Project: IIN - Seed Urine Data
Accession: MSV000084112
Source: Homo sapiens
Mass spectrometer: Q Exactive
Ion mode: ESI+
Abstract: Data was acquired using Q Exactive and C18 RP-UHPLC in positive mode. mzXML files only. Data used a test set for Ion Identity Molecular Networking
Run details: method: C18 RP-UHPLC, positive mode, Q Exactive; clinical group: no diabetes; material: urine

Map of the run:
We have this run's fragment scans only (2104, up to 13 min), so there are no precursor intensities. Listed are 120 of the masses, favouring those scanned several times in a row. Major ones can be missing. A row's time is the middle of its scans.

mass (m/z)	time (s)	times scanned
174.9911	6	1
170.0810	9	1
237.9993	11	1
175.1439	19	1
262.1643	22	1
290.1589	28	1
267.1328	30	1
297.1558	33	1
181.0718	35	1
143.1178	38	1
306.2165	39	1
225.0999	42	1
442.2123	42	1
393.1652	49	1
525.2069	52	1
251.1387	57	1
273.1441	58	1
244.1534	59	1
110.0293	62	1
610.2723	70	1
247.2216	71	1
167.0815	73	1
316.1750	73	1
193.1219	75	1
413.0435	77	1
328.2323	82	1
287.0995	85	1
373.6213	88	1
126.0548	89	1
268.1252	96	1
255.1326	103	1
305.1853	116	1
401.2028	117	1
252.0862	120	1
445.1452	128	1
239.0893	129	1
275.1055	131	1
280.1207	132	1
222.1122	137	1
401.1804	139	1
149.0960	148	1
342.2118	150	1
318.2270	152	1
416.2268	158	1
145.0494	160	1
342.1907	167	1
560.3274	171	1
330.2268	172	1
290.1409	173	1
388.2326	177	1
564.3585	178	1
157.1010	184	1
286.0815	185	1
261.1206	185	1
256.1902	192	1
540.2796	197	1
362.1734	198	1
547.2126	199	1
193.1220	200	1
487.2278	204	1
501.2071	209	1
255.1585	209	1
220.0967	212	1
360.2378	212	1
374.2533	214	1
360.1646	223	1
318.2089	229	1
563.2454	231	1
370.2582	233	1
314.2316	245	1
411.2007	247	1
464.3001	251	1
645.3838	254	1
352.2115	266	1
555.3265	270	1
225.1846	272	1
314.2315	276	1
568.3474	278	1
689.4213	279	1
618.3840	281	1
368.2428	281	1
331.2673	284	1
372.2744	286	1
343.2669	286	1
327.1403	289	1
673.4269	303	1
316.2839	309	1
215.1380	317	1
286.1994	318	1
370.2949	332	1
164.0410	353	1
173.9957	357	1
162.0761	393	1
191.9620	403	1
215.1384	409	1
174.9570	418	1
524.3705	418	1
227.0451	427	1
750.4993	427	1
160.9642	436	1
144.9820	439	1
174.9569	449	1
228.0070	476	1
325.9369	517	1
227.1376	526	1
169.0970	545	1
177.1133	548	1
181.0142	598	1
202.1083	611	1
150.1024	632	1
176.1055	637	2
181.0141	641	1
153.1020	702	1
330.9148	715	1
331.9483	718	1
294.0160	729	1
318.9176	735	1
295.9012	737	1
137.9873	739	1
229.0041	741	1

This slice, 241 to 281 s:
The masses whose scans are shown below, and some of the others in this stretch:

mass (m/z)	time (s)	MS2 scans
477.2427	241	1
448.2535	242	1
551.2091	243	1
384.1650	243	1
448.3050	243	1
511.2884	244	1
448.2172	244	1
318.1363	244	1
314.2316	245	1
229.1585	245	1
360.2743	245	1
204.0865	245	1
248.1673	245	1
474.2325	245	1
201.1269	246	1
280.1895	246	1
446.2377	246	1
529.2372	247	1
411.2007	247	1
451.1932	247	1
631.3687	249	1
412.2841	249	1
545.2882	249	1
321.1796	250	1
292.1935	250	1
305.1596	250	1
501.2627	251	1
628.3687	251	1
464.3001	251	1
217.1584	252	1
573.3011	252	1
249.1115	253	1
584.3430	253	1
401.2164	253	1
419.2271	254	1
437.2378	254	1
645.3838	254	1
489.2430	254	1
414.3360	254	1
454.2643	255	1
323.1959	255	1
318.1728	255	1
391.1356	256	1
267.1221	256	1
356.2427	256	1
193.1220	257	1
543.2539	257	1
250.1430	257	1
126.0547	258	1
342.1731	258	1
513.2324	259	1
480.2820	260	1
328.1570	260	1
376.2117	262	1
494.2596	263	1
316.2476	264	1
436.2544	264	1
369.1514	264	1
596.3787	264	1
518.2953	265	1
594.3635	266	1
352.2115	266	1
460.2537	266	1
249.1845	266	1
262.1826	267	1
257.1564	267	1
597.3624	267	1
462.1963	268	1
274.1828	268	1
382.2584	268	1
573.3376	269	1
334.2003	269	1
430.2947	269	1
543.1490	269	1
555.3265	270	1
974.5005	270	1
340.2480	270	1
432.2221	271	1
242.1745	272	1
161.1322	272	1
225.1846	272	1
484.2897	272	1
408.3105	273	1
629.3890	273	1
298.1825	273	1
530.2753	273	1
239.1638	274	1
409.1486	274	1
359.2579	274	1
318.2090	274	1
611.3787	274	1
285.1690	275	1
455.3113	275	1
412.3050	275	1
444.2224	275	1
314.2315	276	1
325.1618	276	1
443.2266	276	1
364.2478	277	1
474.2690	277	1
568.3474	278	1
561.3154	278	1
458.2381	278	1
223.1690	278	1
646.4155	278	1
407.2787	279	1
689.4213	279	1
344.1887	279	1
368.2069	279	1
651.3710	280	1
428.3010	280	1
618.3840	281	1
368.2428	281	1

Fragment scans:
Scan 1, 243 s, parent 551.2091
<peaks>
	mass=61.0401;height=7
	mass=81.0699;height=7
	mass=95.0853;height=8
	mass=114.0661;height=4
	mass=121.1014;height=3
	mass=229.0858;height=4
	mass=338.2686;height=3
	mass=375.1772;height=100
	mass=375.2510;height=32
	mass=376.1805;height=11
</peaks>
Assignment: Ion C25H36NaO12+, likely [M+Na]+ of C25H36O12; structure open. Estimated probability 0.72.
Annotated peaks: 81.0699 = C6H9+; 95.0853 = C7H11+; 375.1772 = C19H28NaO6+

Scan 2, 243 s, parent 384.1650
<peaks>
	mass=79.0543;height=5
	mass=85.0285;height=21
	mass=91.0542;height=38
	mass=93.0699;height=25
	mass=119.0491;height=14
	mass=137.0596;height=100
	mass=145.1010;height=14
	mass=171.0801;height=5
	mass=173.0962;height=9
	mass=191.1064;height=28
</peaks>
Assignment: Ion C18H26NO8+, likely [M+NH4]+ of C18H22O8; structure open. Estimated probability 0.93.
Annotated peaks: 79.0543 = C6H7+; 85.0285 = C4H5O2+; 91.0542 = C7H7+; 93.0699 = C7H9+; 119.0491 = C8H7O+; 137.0596 = C8H9O2+; 145.1010 = C11H13+; 171.0801 = C12H11O+; 173.0962 = C12H13O+; 191.1064 = C12H15O2+

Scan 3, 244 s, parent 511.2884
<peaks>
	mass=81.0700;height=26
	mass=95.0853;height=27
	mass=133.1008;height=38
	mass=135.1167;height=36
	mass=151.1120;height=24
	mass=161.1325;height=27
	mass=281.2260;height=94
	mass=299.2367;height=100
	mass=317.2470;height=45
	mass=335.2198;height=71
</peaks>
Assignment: Ion C27H43O9+, likely [M+H]+ of C27H42O9; structure open. Estimated probability 0.96.
Annotated peaks: 81.0700 = C6H9+; 95.0853 = C7H11+; 133.1008 = C10H13+; 135.1167 = C10H15+; 151.1120 = C10H15O+; 161.1325 = C12H17+; 281.2260 = C21H29+; 299.2367 = C21H31O+; 317.2470 = C21H33O2+

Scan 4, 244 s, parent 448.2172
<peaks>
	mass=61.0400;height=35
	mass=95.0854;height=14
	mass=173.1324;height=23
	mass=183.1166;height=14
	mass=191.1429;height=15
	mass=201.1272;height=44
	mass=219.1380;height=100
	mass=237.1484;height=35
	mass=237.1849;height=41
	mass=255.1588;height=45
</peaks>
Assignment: Ion C20H34NO10+, likely [M+NH4]+ of C20H30O10; structure open. Estimated probability 0.92.
Annotated peaks: 95.0854 = C7H11+; 173.1324 = C13H17+; 183.1166 = C14H15+; 191.1429 = C13H19O+; 201.1272 = C14H17O+; 219.1380 = C14H19O2+; 237.1484 = C14H21O3+; 237.1849 = C15H25O2+; 255.1588 = C14H23O4+

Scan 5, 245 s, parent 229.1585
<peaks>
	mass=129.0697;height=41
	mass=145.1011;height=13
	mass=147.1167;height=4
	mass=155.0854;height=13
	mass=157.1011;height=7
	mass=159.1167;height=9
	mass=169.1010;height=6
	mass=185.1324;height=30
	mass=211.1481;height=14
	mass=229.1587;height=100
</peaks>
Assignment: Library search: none. No formula scored well. Precursor loses H2O to 211.1481. Low-mass fragments fit 169.1010 C13H13+, 159.1167 C12H15+, 157.1011 C12H13+, 155.0854 C12H11+, 147.1167 C11H15+, 145.1011 C11H13+, 129.0697 C10H9+.

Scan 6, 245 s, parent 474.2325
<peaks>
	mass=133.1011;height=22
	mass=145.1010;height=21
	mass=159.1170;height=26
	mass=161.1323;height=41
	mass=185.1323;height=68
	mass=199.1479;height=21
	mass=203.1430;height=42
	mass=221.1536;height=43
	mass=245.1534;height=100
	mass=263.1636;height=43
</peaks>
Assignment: Ion C22H36NO10+, likely [M+NH4]+ of C22H32O10; structure open. Estimated probability 0.93.
Annotated peaks: 133.1011 = C10H13+; 145.1010 = C11H13+; 159.1170 = C12H15+; 161.1323 = C12H17+; 185.1323 = C14H17+; 199.1479 = C15H19+; 203.1430 = C14H19O+; 221.1536 = C14H21O2+; 245.1534 = C16H21O2+; 263.1636 = C16H23O3+

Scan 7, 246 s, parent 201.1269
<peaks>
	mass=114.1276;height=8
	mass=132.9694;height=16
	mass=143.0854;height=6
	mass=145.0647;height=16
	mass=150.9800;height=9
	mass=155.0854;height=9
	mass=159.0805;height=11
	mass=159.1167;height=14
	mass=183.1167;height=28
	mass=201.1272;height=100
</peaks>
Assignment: The ion is C14H17O+. This ion alone may not settle the call. Estimated probability 0.93.
Annotated peaks: 143.0854 = C11H11+ (loss of C3H6O); 145.0647 = C10H9O+ (loss of C4H8); 155.0854 = C12H11+ (loss of C2H6O); 159.0805 = C11H11O+ (loss of C3H6); 159.1167 = C12H15+ (loss of C2H2O); 183.1167 = C14H15+ (loss of H2O); 201.1272 = C14H17O+ (precursor)

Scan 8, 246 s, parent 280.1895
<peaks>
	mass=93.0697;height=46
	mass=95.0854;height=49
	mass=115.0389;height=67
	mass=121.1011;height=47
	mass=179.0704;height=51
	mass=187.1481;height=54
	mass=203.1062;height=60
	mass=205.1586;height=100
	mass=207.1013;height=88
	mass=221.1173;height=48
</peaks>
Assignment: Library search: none. Formula candidates: C16H26NO3+, score 0.66. If C16H26NO3+: peaks explained: 221.1173 C13H17O3+, 207.1013 C12H15O3+, 205.1586 C14H21O+, 203.1062 C13H15O2+, 187.1481 C14H19+, 179.0704 C10H11O3+, 121.1011 C9H13+, 115.0389 C5H7O3+, 95.0854 C7H11+, 93.0697 C7H9+. Precursor loses C3H9N to 221.1173, C2H5NO2 to 205.1586.

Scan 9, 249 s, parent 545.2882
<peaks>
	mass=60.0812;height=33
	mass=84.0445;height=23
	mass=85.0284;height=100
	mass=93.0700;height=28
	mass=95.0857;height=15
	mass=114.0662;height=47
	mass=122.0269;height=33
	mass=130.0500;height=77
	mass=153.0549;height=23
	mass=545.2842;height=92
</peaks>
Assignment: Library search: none. No formula scored well. Low-mass fragments fit 153.0549 C8H9O3+, 130.0500 C5H8NO3+, 114.0662 C4H8N3O+, 95.0857 C7H11+, 93.0700 C7H9+, 85.0284 C4H5O2+, 84.0445 C4H6NO+, 60.0812 C3H10N+. Commonly read as 85.0284 (the acylcarnitine marker), 84.0445 (glutamate or glutamine fragment), though other structures fit.

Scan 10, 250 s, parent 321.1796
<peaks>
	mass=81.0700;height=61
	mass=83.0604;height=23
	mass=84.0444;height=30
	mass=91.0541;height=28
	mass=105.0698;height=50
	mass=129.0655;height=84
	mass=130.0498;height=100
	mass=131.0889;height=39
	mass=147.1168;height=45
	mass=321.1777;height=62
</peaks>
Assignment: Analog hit: FA 10:3 amide of glutamine | [M+H]+ | delta +26.0157 | +C2H2. Likely C17H24N2O4, observed as [M+H]+. The scaffold is a hypothesis.
Annotated peaks: 81.0700 = C6H9+; 83.0604 = C4H7N2+; 84.0444 = C4H6NO+; 91.0541 = C7H7+; 105.0698 = C8H9+; 129.0655 = C5H9N2O2+; 130.0498 = C5H8NO3+; 147.1168 = C11H15+; 321.1777 = C17H25N2O4+ (precursor)

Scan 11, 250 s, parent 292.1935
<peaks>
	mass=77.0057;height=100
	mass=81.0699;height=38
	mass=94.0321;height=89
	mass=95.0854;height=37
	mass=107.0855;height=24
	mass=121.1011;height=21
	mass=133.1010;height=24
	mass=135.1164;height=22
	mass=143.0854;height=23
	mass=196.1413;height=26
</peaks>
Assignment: Ion C14H30NO3S+, likely [M+H]+ of C14H29NO3S; structure open. A better scan would help confirm this. Estimated probability 0.72.
Annotated peaks: 77.0057 = C2H5OS+; 81.0699 = C6H9+; 94.0321 = C2H8NOS+; 95.0854 = C7H11+; 107.0855 = C8H11+; 121.1011 = C9H13+; 133.1010 = C10H13+; 135.1164 = C10H15+; 143.0854 = C11H11+

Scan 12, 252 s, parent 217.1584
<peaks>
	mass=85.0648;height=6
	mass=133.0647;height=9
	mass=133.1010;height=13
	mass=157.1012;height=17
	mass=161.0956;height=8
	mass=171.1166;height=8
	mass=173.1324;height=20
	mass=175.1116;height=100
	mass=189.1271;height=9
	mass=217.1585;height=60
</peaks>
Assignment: The ion is C15H21O+. Estimated probability 1.00.
Annotated peaks: 85.0648 = C5H9O+; 133.0647 = C9H9O+ (loss of C6H12); 133.1010 = C10H13+ (loss of C5H8O); 157.1012 = C12H13+ (loss of C3H8O); 161.0956 = C11H13O+ (loss of C4H8); 171.1166 = C13H15+ (loss of C2H6O); 173.1324 = C13H17+ (loss of C2H4O); 175.1116 = C12H15O+ (loss of C3H6); 189.1271 = C13H17O+ (loss of C2H4); 217.1585 = C15H21O+ (precursor)

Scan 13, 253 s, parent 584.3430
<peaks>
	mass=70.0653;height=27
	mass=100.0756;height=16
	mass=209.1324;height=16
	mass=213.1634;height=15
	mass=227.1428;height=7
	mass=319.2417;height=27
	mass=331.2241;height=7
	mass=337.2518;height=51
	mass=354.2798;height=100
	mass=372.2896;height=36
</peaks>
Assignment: Ion C30H50NO10+, likely [M+H]+ of C30H49NO10; structure open. Estimated probability 0.84. Class: Steroids and steroid derivatives.
Chance of each structure for C30H49NO10 [M+H]+: CC(CCC(N)=O)C1CCC2C3C(O)CC4CC(OC5OC(C(=O)O)C(O)C(O)C5O)CCC4(C)C3CC(O)C12C (in silico): 0.20; none of these: 0.80
Annotated peaks: 70.0653 = C4H8N+; 100.0756 = C5H10NO+; 209.1324 = C16H17+; 213.1634 = C16H21+; 227.1428 = C16H19O+; 319.2417 = C24H31+; 354.2798 = C24H36NO+; 372.2896 = C24H38NO2+

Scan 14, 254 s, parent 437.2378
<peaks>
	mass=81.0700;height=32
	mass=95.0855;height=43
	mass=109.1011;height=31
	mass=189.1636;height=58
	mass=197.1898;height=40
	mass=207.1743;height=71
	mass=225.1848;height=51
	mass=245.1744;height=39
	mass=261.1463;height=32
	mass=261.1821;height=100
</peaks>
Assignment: Ion C20H37O10+, likely [M+H]+ of C20H36O10; structure open. Estimated probability 0.97.
Annotated peaks: 81.0700 = C6H9+; 95.0855 = C7H11+; 109.1011 = C8H13+; 189.1636 = C14H21+; 197.1898 = C13H25O+; 207.1743 = C14H23O+; 225.1848 = C14H25O2+; 245.1744 = C13H25O4+

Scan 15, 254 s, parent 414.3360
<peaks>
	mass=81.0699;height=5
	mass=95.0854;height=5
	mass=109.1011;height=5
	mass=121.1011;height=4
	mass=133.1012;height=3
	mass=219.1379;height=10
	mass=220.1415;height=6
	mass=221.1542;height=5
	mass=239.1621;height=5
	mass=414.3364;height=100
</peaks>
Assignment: The ion is C27H44NO2+. Estimated probability 0.97.
Annotated peaks: 81.0699 = C6H9+; 95.0854 = C7H11+; 109.1011 = C8H13+; 121.1011 = C9H13+; 133.1012 = C10H13+; 219.1379 = C14H19O2+; 221.1542 = C14H21O2+; 414.3364 = C27H44NO2+ (precursor)

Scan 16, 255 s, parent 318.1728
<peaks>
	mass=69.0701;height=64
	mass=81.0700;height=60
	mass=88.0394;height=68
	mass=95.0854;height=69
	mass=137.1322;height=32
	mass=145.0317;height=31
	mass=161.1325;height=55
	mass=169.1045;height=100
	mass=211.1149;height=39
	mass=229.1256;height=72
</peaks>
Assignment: Ion C15H28NO4S+, likely [M+H]+ of C15H27NO4S; structure open. Estimated probability 0.75.
Chance of each structure for C15H27NO4S [M+H]+: CCCCCCC=CCC(CC(=O)O)SCC(N)C(=O)O (in silico): 0.05; CCCCCCCC1CC(SCC(N)C(=O)O)CC(=O)O1 (in silico): 0.05; none of these: 0.90
Annotated peaks: 69.0701 = C5H9+; 81.0700 = C6H9+; 88.0394 = C3H6NO2+; 95.0854 = C7H11+; 137.1322 = C10H17+; 145.0317 = C6H9O2S+; 161.1325 = C12H17+; 169.1045 = C10H17S+; 211.1149 = C12H19OS+; 229.1256 = C12H21O2S+ (loss of C3H7NO2)

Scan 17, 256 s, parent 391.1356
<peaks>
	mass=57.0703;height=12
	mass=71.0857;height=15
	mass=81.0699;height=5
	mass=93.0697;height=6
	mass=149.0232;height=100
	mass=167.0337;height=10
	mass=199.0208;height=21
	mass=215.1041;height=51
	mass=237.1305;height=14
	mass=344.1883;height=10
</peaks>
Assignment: Ion C18H24NaO8+, likely [M+Na]+ of C18H24O8; structure open. Estimated probability 0.95.
Annotated peaks: 57.0703 = C4H9+; 71.0857 = C5H11+; 81.0699 = C6H9+; 93.0697 = C7H9+; 149.0232 = C8H5O3+; 167.0337 = C8H7O4+; 199.0208 = C6H8NaO6+; 215.1041 = C12H16NaO2+

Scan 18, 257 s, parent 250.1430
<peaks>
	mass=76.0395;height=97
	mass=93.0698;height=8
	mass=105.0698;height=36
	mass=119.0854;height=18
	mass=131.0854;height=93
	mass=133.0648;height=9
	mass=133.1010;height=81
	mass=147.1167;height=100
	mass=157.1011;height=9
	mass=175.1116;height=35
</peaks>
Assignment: The ion is C14H20NO3+. Estimated probability 1.00.
Annotated peaks: 76.0395 = C2H6NO2+; 93.0698 = C7H9+; 105.0698 = C8H9+; 119.0854 = C9H11+; 131.0854 = C10H11+; 133.0648 = C9H9O+; 133.1010 = C10H13+; 147.1167 = C11H15+; 157.1011 = C12H13+ (loss of C2H7NO3); 175.1116 = C12H15O+ (loss of C2H5NO2)

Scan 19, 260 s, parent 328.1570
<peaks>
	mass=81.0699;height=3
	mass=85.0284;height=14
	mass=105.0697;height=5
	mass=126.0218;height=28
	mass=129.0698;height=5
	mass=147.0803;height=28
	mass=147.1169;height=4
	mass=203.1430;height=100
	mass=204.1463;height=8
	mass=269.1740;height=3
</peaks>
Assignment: Tentative composition C16H26NO4S+. Estimated probability 0.87.
Annotated peaks: 85.0284 = C4H5O2+; 105.0697 = C8H9+; 126.0218 = C2H8NO3S+; 129.0698 = C10H9+; 147.0803 = C10H11O+; 147.1169 = C11H15+; 203.1430 = C14H19O+

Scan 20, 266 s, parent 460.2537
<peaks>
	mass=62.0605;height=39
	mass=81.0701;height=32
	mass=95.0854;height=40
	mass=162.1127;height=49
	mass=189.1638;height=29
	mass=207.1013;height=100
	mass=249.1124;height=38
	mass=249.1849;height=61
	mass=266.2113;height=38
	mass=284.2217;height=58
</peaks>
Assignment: Tentative composition C22H38NO9+. Estimated probability 0.81.
Annotated peaks: 81.0701 = C6H9+; 95.0854 = C7H11+; 162.1127 = C7H16NO3+; 189.1638 = C14H21+; 207.1013 = C12H15O3+; 249.1124 = C14H17O4+; 249.1849 = C16H25O2+; 266.2113 = C16H28NO2+; 284.2217 = C16H30NO3+

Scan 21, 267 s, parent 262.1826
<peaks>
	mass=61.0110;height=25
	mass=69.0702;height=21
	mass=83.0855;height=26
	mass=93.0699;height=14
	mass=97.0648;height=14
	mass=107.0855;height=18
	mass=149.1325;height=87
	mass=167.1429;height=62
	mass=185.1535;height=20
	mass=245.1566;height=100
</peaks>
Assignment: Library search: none. Formula candidates: C13H28NO2S+, score 0.88. If C13H28NO2S+: peaks explained: 245.1566 C13H25O2S+, 185.1535 C11H21O2+, 167.1429 C11H19O+, 149.1325 C11H17+, 107.0855 C8H11+, 97.0648 C6H9O+, 93.0699 C7H9+, 83.0855 C6H11+, 69.0702 C5H9+, 61.0110 C2H5S+. Precursor loses NH3 to 245.1566.

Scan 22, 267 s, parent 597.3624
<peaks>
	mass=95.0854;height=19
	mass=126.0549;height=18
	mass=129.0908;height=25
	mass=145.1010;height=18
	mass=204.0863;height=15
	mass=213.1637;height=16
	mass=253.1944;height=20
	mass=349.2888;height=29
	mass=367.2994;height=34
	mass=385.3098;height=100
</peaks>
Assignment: The ion is C32H53O10+. Estimated probability 1.00.
Annotated peaks: 95.0854 = C7H11+; 129.0908 = C7H13O2+; 145.1010 = C11H13+; 213.1637 = C16H21+; 253.1944 = C19H25+; 367.2994 = C26H39O+; 385.3098 = C26H41O2+

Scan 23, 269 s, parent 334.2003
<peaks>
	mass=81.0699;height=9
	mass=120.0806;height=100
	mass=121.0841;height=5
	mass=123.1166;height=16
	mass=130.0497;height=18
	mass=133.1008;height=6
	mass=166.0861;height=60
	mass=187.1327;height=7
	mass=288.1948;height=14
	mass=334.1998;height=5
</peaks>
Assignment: Ion C19H28NO4+, likely [M+H]+ of C19H27NO4; structure open. Estimated probability 0.97.
Chance of each structure for C19H27NO4 [M+H]+: CC(=O)CCCCCCCC(=O)NC(Cc1ccccc1)C(=O)O (in silico): 0.19; none of these: 0.81
Annotated peaks: 81.0699 = C6H9+; 120.0806 = C8H10N+; 123.1166 = C9H15+; 130.0497 = C5H8NO3+; 133.1008 = C10H13+; 166.0861 = C9H12NO2+; 187.1327 = C10H19O3+; 288.1948 = C18H26NO2+ (loss of CH2O2); 334.1998 = C19H28NO4+ (precursor)

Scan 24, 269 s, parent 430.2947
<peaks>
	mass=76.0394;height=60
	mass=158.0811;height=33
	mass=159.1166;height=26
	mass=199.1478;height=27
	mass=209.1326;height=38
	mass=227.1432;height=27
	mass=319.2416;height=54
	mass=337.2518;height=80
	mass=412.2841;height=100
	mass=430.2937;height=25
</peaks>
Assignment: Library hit: glycocholic acid; C26H43NO6; [M+H-2H2O]+; CC(CCC(=O)NCC(=O)O)C1CCC2C3C(O)CC4CC(O)CCC4(C)C3CC(O)C12C.
Annotated peaks: 76.0394 = C2H6NO2+; 158.0811 = C7H12NO3+ (*C(C)CCC(=O)NCC(=O)O); 159.1166 = C12H15+; 199.1478 = C15H19+; 209.1326 = C16H17+; 227.1432 = C16H19O+; 319.2416 = C24H31+; 337.2518 = C24H33O+ (loss of C2H7NO3); 412.2841 = C26H38NO3+ (loss of H2O); 430.2937 = C26H40NO4+ (precursor)

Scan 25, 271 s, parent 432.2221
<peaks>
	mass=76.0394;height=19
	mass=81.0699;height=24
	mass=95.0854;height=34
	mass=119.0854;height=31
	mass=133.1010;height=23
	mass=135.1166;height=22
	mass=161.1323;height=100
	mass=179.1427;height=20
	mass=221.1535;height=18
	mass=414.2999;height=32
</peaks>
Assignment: Ion C20H34NO9+, likely [M+NH4]+ of C20H30O9; structure open. Estimated probability 0.75.
Annotated peaks: 81.0699 = C6H9+; 95.0854 = C7H11+; 119.0854 = C9H11+; 133.1010 = C10H13+; 135.1166 = C10H15+; 161.1323 = C12H17+; 179.1427 = C12H19O+; 221.1535 = C14H21O2+

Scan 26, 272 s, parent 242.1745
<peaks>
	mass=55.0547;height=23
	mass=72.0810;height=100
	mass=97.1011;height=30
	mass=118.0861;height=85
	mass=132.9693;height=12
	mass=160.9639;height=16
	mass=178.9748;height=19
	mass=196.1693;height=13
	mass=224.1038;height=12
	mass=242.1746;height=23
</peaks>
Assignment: Level 3: related to the [M+H-H2O]+ ion of 3-hydroxylauroyl valine, CCCCCCCCCC(O)CC(=O)NC(C(=O)O)C(C)C, with -C4H8 (-56.0626 Da). Ion formula C13H24NO3+. The scaffold is a hypothesis.
Annotated peaks: 55.0547 = C4H7+; 72.0810 = C4H10N+; 97.1011 = C7H13+; 118.0861 = C5H12NO2+; 196.1693 = C12H22NO+ (loss of CH2O2); 242.1746 = C13H24NO3+ (precursor)

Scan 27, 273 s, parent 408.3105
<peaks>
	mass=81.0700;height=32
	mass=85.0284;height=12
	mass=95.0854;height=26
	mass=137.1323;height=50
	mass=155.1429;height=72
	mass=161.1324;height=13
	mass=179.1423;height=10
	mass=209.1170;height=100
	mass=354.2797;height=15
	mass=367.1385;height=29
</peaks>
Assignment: Ion C24H42NO4+, likely [M+H]+ of C24H41NO4; structure open. Estimated probability 0.72.
Chance of each structure: 3a,7k-chenodeoxy-cholic-acid, CC(CCC(=O)O)C1CCC2C3C(=O)CC4CC(O)CCC4(C)C3CCC12C as [M+NH4]+: 0.14; CC(CCC(N)=O)C1CCC2C3C(O)CC4CC(O)CCC4(C)C3CC(O)C12C as [M+H]+: 0.09; 12-Ketolithocholic acid, CC(CCC(=O)O)C1CCC2C3CCC4CC(O)CCC4(C)C3CC(=O)C12C as [M+NH4]+: 0.04; none of these: 0.73
Annotated peaks: 81.0700 = C6H9+; 85.0284 = C4H5O2+; 95.0854 = C7H11+; 137.1323 = C10H17+; 155.1429 = C10H19O+; 161.1324 = C12H17+; 179.1423 = C12H19O+; 209.1170 = C12H17O3+; 354.2797 = C24H36NO+ (loss of 3 H2O)

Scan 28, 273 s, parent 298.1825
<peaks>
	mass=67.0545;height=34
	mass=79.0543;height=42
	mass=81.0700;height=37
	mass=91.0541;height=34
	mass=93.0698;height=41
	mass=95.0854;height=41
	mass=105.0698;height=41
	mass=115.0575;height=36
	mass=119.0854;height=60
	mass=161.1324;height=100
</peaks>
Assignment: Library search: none. Formula candidates: C16H28NO2S+, score 0.88. If C16H28NO2S+: fragments: 161.1324 C12H17+, 119.0854 C9H11+, 115.0575 C6H11S+, 105.0698 C8H9+, 95.0854 C7H11+, 93.0698 C7H9+, 91.0541 C7H7+, 81.0700 C6H9+, 79.0543 C6H7+, 67.0545 C5H7+.

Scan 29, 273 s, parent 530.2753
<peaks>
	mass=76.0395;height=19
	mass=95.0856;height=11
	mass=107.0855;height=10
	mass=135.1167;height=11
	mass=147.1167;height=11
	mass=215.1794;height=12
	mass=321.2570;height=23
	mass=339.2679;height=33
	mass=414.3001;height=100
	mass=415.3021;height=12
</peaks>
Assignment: The ion is C26H44NO8S+. Estimated probability 0.93. Class: Steroids and steroid derivatives.
Annotated peaks: 76.0395 = C2H6NO2+; 95.0856 = C7H11+; 107.0855 = C8H11+; 135.1167 = C10H15+; 147.1167 = C11H15+; 215.1794 = C16H23+; 321.2570 = C24H33+; 339.2679 = C24H35O+

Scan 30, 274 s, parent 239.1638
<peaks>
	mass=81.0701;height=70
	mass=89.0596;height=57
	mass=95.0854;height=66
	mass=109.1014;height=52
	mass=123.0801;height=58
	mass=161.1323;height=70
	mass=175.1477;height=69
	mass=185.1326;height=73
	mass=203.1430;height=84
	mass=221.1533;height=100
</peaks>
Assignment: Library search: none. No formula scored well. Precursor loses H2O to 221.1533, 2 H2O to 203.1430, 3 H2O to 185.1326, CH2O2 + H2O to 175.1477. Low-mass fragments fit 161.1323 C12H17+, 123.0801 C8H11O+, 109.1014 C8H13+, 95.0854 C7H11+, 89.0596 C4H9O2+, 81.0701 C6H9+. Commonly read as 89.0596 (polyethylene glycol unit), though other structures fit.

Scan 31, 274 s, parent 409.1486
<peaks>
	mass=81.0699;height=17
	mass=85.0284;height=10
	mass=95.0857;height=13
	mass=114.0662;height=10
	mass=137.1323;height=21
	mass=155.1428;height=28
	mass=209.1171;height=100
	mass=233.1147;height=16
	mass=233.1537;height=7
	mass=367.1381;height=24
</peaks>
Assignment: Tentative composition C20H25O9+. This ion alone may not settle the call. Estimated probability 0.71.
Annotated peaks: 81.0699 = C6H9+; 85.0284 = C4H5O2+; 95.0857 = C7H11+; 137.1323 = C10H17+; 155.1428 = C10H19O+; 209.1171 = C12H17O3+; 233.1537 = C15H21O2+; 367.1381 = C18H23O8+ (loss of C2H2O)

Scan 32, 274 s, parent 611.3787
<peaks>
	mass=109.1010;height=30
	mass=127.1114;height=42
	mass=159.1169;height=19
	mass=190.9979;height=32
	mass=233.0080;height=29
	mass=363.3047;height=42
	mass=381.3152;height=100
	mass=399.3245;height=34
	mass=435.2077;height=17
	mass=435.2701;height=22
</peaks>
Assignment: Tentative composition C33H55O10+. Estimated probability 0.84. Class: Steroids and steroid derivatives.
Annotated peaks: 109.1010 = C8H13+; 127.1114 = C8H15O+; 159.1169 = C12H15+; 381.3152 = C27H41O+; 399.3245 = C27H43O2+

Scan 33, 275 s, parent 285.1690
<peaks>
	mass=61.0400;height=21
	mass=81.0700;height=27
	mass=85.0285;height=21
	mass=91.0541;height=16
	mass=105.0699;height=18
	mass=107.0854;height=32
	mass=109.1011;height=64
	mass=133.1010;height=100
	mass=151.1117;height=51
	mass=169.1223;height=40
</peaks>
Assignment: Tentative composition C15H25O5+. Estimated probability 0.59.
Annotated peaks: 81.0700 = C6H9+; 85.0285 = C4H5O2+; 91.0541 = C7H7+; 105.0699 = C8H9+; 107.0854 = C8H11+; 109.1011 = C8H13+; 133.1010 = C10H13+; 151.1117 = C10H15O+; 169.1223 = C10H17O2+

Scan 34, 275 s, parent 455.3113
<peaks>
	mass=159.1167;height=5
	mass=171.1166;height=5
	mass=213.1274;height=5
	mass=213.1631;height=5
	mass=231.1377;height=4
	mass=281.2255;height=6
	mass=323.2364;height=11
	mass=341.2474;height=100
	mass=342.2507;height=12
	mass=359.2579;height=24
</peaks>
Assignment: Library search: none. Formula candidates: C24H43N2O6+, score 0.72. If C24H43N2O6+: assigned ions: 359.2579 C23H35O3+, 341.2474 C23H33O2+, 323.2364 C23H31O+, 281.2255 C21H29+, 231.1377 C15H19O2+, 213.1631 C16H21+, 213.1274 C15H17O+, 171.1166 C13H15+, 159.1167 C12H15+.

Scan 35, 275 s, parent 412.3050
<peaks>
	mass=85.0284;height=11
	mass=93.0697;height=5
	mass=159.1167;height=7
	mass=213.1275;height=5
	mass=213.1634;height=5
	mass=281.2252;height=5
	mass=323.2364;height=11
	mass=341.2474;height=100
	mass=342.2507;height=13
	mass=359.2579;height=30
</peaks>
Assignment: Tentatively Norcholic acid, CC(CC(=O)O)C1CCC2C3C(O)CC4CC(O)CCC4(C)C3CC(O)C12C (C23H38O5, [M+NH4]+). Estimated probability 0.53.
Chance of each structure for C23H38O5 [M+NH4]+: Norcholic acid, CC(CC(=O)O)C1CCC2C3C(O)CC4CC(O)CCC4(C)C3CC(O)C12C: 0.53; CC(CCC(=O)O)C1CCC2C1C(O)CC1C2C(O)CC2CC(O)CCC21C: 0.08; CC(CCC(=O)O)C1CCC2C3C(O)CC4CC(O)CCC4C3CC(O)C12C: 0.05; Noravicholic acid, CC(CC(=O)O)C1C(O)CC2C3C(O)CC4CC(O)CCC4(C)C3CCC21C: 0.04; CC(CCC(=O)O)C1C(O)CC2C1CCC1C2C(O)CC2CC(O)CCC21C: 0.04; none of these: 0.26
Annotated peaks: 85.0284 = C4H5O2+; 93.0697 = C7H9+; 159.1167 = C12H15+; 213.1275 = C15H17O+; 213.1634 = C16H21+; 281.2252 = C21H29+; 323.2364 = C23H31O+; 341.2474 = C23H33O2+; 359.2579 = C23H35O3+ (loss of 2 H2O + NH3)

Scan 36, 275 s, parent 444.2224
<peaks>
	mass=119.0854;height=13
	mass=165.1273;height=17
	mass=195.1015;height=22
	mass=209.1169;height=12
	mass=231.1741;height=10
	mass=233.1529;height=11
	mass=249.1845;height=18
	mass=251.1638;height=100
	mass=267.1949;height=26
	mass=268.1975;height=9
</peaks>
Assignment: Ion C21H34NO9+, likely [M+NH4]+ of C21H30O9; structure open. Estimated probability 0.81.
Annotated peaks: 119.0854 = C9H11+; 165.1273 = C11H17O+; 195.1015 = C11H15O3+; 209.1169 = C12H17O3+; 231.1741 = C16H23O+; 233.1529 = C15H21O2+; 249.1845 = C16H25O2+; 251.1638 = C15H23O3+; 267.1949 = C16H27O3+

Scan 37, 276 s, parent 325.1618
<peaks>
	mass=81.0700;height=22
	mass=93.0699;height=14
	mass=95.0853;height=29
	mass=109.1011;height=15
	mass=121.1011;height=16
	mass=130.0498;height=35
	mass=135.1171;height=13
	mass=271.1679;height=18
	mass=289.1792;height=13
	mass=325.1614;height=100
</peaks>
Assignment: The ion is C15H26NaO6+. This ion alone may not settle the call. Estimated probability 0.95.
Annotated peaks: 81.0700 = C6H9+; 93.0699 = C7H9+; 95.0853 = C7H11+; 109.1011 = C8H13+; 121.1011 = C9H13+; 135.1171 = C10H15+; 325.1614 = C15H26NaO6+ (precursor)

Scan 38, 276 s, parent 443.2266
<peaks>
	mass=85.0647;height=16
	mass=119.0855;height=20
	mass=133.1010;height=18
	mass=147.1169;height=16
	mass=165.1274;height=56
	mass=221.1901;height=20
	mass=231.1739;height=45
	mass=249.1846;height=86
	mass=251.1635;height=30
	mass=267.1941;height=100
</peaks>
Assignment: Tentative composition C22H35O9+. Estimated probability 0.82.
Annotated peaks: 85.0647 = C5H9O+; 119.0855 = C9H11+; 133.1010 = C10H13+; 147.1169 = C11H15+; 165.1274 = C11H17O+; 221.1901 = C15H25O+; 231.1739 = C16H23O+; 249.1846 = C16H25O2+; 251.1635 = C15H23O3+

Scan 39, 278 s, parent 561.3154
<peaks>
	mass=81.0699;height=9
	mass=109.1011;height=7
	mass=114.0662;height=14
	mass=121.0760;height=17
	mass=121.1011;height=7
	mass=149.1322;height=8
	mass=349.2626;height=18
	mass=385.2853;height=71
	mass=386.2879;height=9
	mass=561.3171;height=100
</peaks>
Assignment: Tentative composition C30H45N2O8+. Estimated probability 0.51.
Annotated peaks: 81.0699 = C6H9+; 109.1011 = C8H13+; 121.0760 = C7H9N2+; 121.1011 = C9H13+; 149.1322 = C11H17+; 349.2626 = C24H33N2+; 385.2853 = C24H37N2O2+; 561.3171 = C30H45N2O8+ (precursor)

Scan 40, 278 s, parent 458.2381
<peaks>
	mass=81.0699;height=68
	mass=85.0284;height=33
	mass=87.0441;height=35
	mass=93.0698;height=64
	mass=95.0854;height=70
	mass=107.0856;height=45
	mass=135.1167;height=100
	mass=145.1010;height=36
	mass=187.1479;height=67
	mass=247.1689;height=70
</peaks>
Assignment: Tentative composition C22H36NO9+. Estimated probability 0.63.
Annotated peaks: 81.0699 = C6H9+; 85.0284 = C4H5O2+; 87.0441 = C4H7O2+; 93.0698 = C7H9+; 95.0854 = C7H11+; 107.0856 = C8H11+; 135.1167 = C10H15+; 145.1010 = C11H13+; 187.1479 = C14H19+; 247.1689 = C16H23O2+

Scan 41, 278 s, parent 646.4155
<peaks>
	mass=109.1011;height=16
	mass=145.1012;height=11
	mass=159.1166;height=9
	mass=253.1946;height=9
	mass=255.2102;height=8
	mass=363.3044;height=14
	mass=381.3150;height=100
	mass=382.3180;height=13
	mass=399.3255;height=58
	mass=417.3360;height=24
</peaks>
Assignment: Ion C33H60NO11+, likely [M+NH4]+ of C33H56O11; structure open.

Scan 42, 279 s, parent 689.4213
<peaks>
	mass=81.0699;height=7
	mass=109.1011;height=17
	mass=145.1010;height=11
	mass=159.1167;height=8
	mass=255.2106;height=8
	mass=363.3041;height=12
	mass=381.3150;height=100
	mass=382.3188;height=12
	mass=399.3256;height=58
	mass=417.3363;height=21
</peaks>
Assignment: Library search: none. Formula candidates: C37H62NaO10+, score 0.09. Low-mass fragments fit 159.1167 C12H15+, 145.1010 C11H13+, 109.1011 C8H13+, 81.0699 C6H9+.

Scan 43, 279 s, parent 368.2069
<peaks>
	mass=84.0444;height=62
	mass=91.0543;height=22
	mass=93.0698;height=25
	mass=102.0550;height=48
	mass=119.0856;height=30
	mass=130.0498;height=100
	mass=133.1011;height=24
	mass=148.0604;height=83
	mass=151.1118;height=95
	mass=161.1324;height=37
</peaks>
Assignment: Ion C19H30NO6+, likely [M+H]+ of C19H29NO6; structure open. Estimated probability 0.82. Class: Carboxylic acids and derivatives.
Annotated peaks: 84.0444 = C4H6NO+; 91.0543 = C7H7+; 93.0698 = C7H9+; 102.0550 = C4H8NO2+; 119.0856 = C9H11+; 130.0498 = C5H8NO3+; 133.1011 = C10H13+; 148.0604 = C5H10NO4+; 151.1118 = C10H15O+; 161.1324 = C12H17+

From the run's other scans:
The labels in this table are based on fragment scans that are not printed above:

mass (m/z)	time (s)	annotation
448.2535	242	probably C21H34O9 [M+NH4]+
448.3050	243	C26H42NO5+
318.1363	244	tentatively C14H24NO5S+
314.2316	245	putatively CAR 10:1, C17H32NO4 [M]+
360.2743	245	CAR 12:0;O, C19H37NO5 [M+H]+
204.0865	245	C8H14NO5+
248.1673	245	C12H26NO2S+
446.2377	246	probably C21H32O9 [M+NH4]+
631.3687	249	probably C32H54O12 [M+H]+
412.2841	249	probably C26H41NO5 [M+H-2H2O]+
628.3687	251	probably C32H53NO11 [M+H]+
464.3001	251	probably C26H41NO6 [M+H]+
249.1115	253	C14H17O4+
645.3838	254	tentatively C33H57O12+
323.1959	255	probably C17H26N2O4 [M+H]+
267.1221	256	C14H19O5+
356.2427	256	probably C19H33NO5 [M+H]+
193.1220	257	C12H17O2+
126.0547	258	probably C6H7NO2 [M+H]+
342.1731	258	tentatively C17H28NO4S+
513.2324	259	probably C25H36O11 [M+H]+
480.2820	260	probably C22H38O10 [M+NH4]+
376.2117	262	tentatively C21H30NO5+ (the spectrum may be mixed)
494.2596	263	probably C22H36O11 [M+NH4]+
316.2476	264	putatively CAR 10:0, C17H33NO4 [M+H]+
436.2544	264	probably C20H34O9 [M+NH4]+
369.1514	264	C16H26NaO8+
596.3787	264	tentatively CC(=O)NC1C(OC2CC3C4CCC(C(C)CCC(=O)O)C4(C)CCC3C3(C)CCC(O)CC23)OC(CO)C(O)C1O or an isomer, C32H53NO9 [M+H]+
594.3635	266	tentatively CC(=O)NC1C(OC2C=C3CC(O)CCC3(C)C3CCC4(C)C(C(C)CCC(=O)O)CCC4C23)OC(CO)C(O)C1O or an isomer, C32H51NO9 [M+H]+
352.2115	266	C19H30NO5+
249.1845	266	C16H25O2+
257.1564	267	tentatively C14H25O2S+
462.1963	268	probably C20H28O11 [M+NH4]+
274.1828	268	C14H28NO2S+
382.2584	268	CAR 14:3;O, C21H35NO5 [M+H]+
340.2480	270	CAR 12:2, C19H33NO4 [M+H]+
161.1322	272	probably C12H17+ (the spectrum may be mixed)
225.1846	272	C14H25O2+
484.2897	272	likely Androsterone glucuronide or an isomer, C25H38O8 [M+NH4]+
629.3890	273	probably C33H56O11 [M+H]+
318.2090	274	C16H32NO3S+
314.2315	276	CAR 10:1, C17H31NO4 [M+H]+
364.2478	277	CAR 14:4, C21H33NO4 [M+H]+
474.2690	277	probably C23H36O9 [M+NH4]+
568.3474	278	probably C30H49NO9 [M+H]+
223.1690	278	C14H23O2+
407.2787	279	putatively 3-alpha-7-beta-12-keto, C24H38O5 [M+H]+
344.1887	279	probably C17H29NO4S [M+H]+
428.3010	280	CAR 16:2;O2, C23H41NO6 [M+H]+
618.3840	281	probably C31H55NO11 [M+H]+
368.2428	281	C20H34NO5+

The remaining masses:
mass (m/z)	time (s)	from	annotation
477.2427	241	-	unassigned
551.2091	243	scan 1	probably C25H36O12 [M+Na]+
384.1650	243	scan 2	probably C18H22O8 [M+NH4]+
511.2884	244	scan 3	probably C27H42O9 [M+H]+
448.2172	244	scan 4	probably C20H30O10 [M+NH4]+
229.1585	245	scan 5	unassigned
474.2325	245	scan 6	probably C22H32O10 [M+NH4]+
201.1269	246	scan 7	probably C14H17O+
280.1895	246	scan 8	unassigned
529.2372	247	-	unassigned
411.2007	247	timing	probably [M+H-H2O]+ of the molecule that gives 446.2377 (C21H32O9)
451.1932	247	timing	probably [M+Na]+ of the molecule that gives 446.2377 (C21H32O9)
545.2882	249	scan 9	unassigned
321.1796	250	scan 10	probably C17H24N2O4 [M+H]+
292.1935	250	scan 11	probably C14H29NO3S [M+H]+
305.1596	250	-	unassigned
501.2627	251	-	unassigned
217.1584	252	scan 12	C15H21O+
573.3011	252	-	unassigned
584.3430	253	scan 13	probably C30H49NO10 [M+H]+
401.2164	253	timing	probably [M+H-2H2O]+ of the molecule that gives 437.2378 (C20H36O10)
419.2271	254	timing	probably [M+H-H2O]+ of the molecule that gives 437.2378 (C20H36O10)
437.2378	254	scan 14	probably C20H36O10 [M+H]+
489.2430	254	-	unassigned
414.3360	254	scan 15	C27H44NO2+
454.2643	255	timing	probably [M+NH4]+ of the molecule that gives 437.2378 (C20H36O10)
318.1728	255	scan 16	probably C15H27NO4S [M+H]+
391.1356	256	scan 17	probably C18H24O8 [M+Na]+
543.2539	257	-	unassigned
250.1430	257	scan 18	C14H20NO3+
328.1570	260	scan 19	tentatively C16H26NO4S+
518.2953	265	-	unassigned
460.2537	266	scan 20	tentatively C22H38NO9+
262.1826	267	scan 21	unassigned
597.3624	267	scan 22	C32H53O10+
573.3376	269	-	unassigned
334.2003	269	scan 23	probably C19H27NO4 [M+H]+
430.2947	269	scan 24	putatively glycocholic acid, C26H43NO6 [M+H-2H2O]+
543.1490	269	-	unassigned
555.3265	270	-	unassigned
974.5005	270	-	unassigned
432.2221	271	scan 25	probably C20H30O9 [M+NH4]+
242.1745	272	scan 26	C13H24NO3+
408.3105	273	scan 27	probably C24H41NO4 [M+H]+
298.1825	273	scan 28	unassigned
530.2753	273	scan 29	C26H44NO8S+
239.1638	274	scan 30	unassigned
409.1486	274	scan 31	tentatively C20H25O9+
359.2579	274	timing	probably [M+H-2H2O]+ of the molecule that gives 412.3050 (tentatively Norcholic acid)
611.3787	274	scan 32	tentatively C33H55O10+
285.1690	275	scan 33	tentatively C15H25O5+
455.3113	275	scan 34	unassigned
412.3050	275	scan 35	tentatively Norcholic acid, C23H38O5 [M+NH4]+
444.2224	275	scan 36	probably C21H30O9 [M+NH4]+
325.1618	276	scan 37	probably C15H26NaO6+
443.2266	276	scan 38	tentatively C22H35O9+
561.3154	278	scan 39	tentatively C30H45N2O8+
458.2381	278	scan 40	tentatively C22H36NO9+
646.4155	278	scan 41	probably C33H56O11 [M+NH4]+
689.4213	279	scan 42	unassigned
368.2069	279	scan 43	probably C19H29NO6 [M+H]+
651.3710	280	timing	probably [M+Na]+ of the molecule that gives 646.4155 (C33H56O11)

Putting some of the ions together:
- At 246 s, 3 masses probably come from one molecule, C21H32O9: 446.2377 [M+NH4]+, 451.1932 [M+Na]+ and 411.2007 [M+H-H2O]+.
- At 254 s, 4 masses probably come from one molecule, C20H36O10: 437.2378 [M+H]+, 454.2643 [M+NH4]+, 419.2271 [M+H-H2O]+ and 401.2164 [M+H-2H2O]+.
- At 275 s, 2 masses probably come from one molecule, tentatively Norcholic acid (C23H38O5): 412.3050 [M+NH4]+ and 359.2579 [M+H-2H2O]+.
- At 278 s, 2 masses probably come from one molecule, C33H56O11: 646.4155 [M+NH4]+ and 651.3710 [M+Na]+.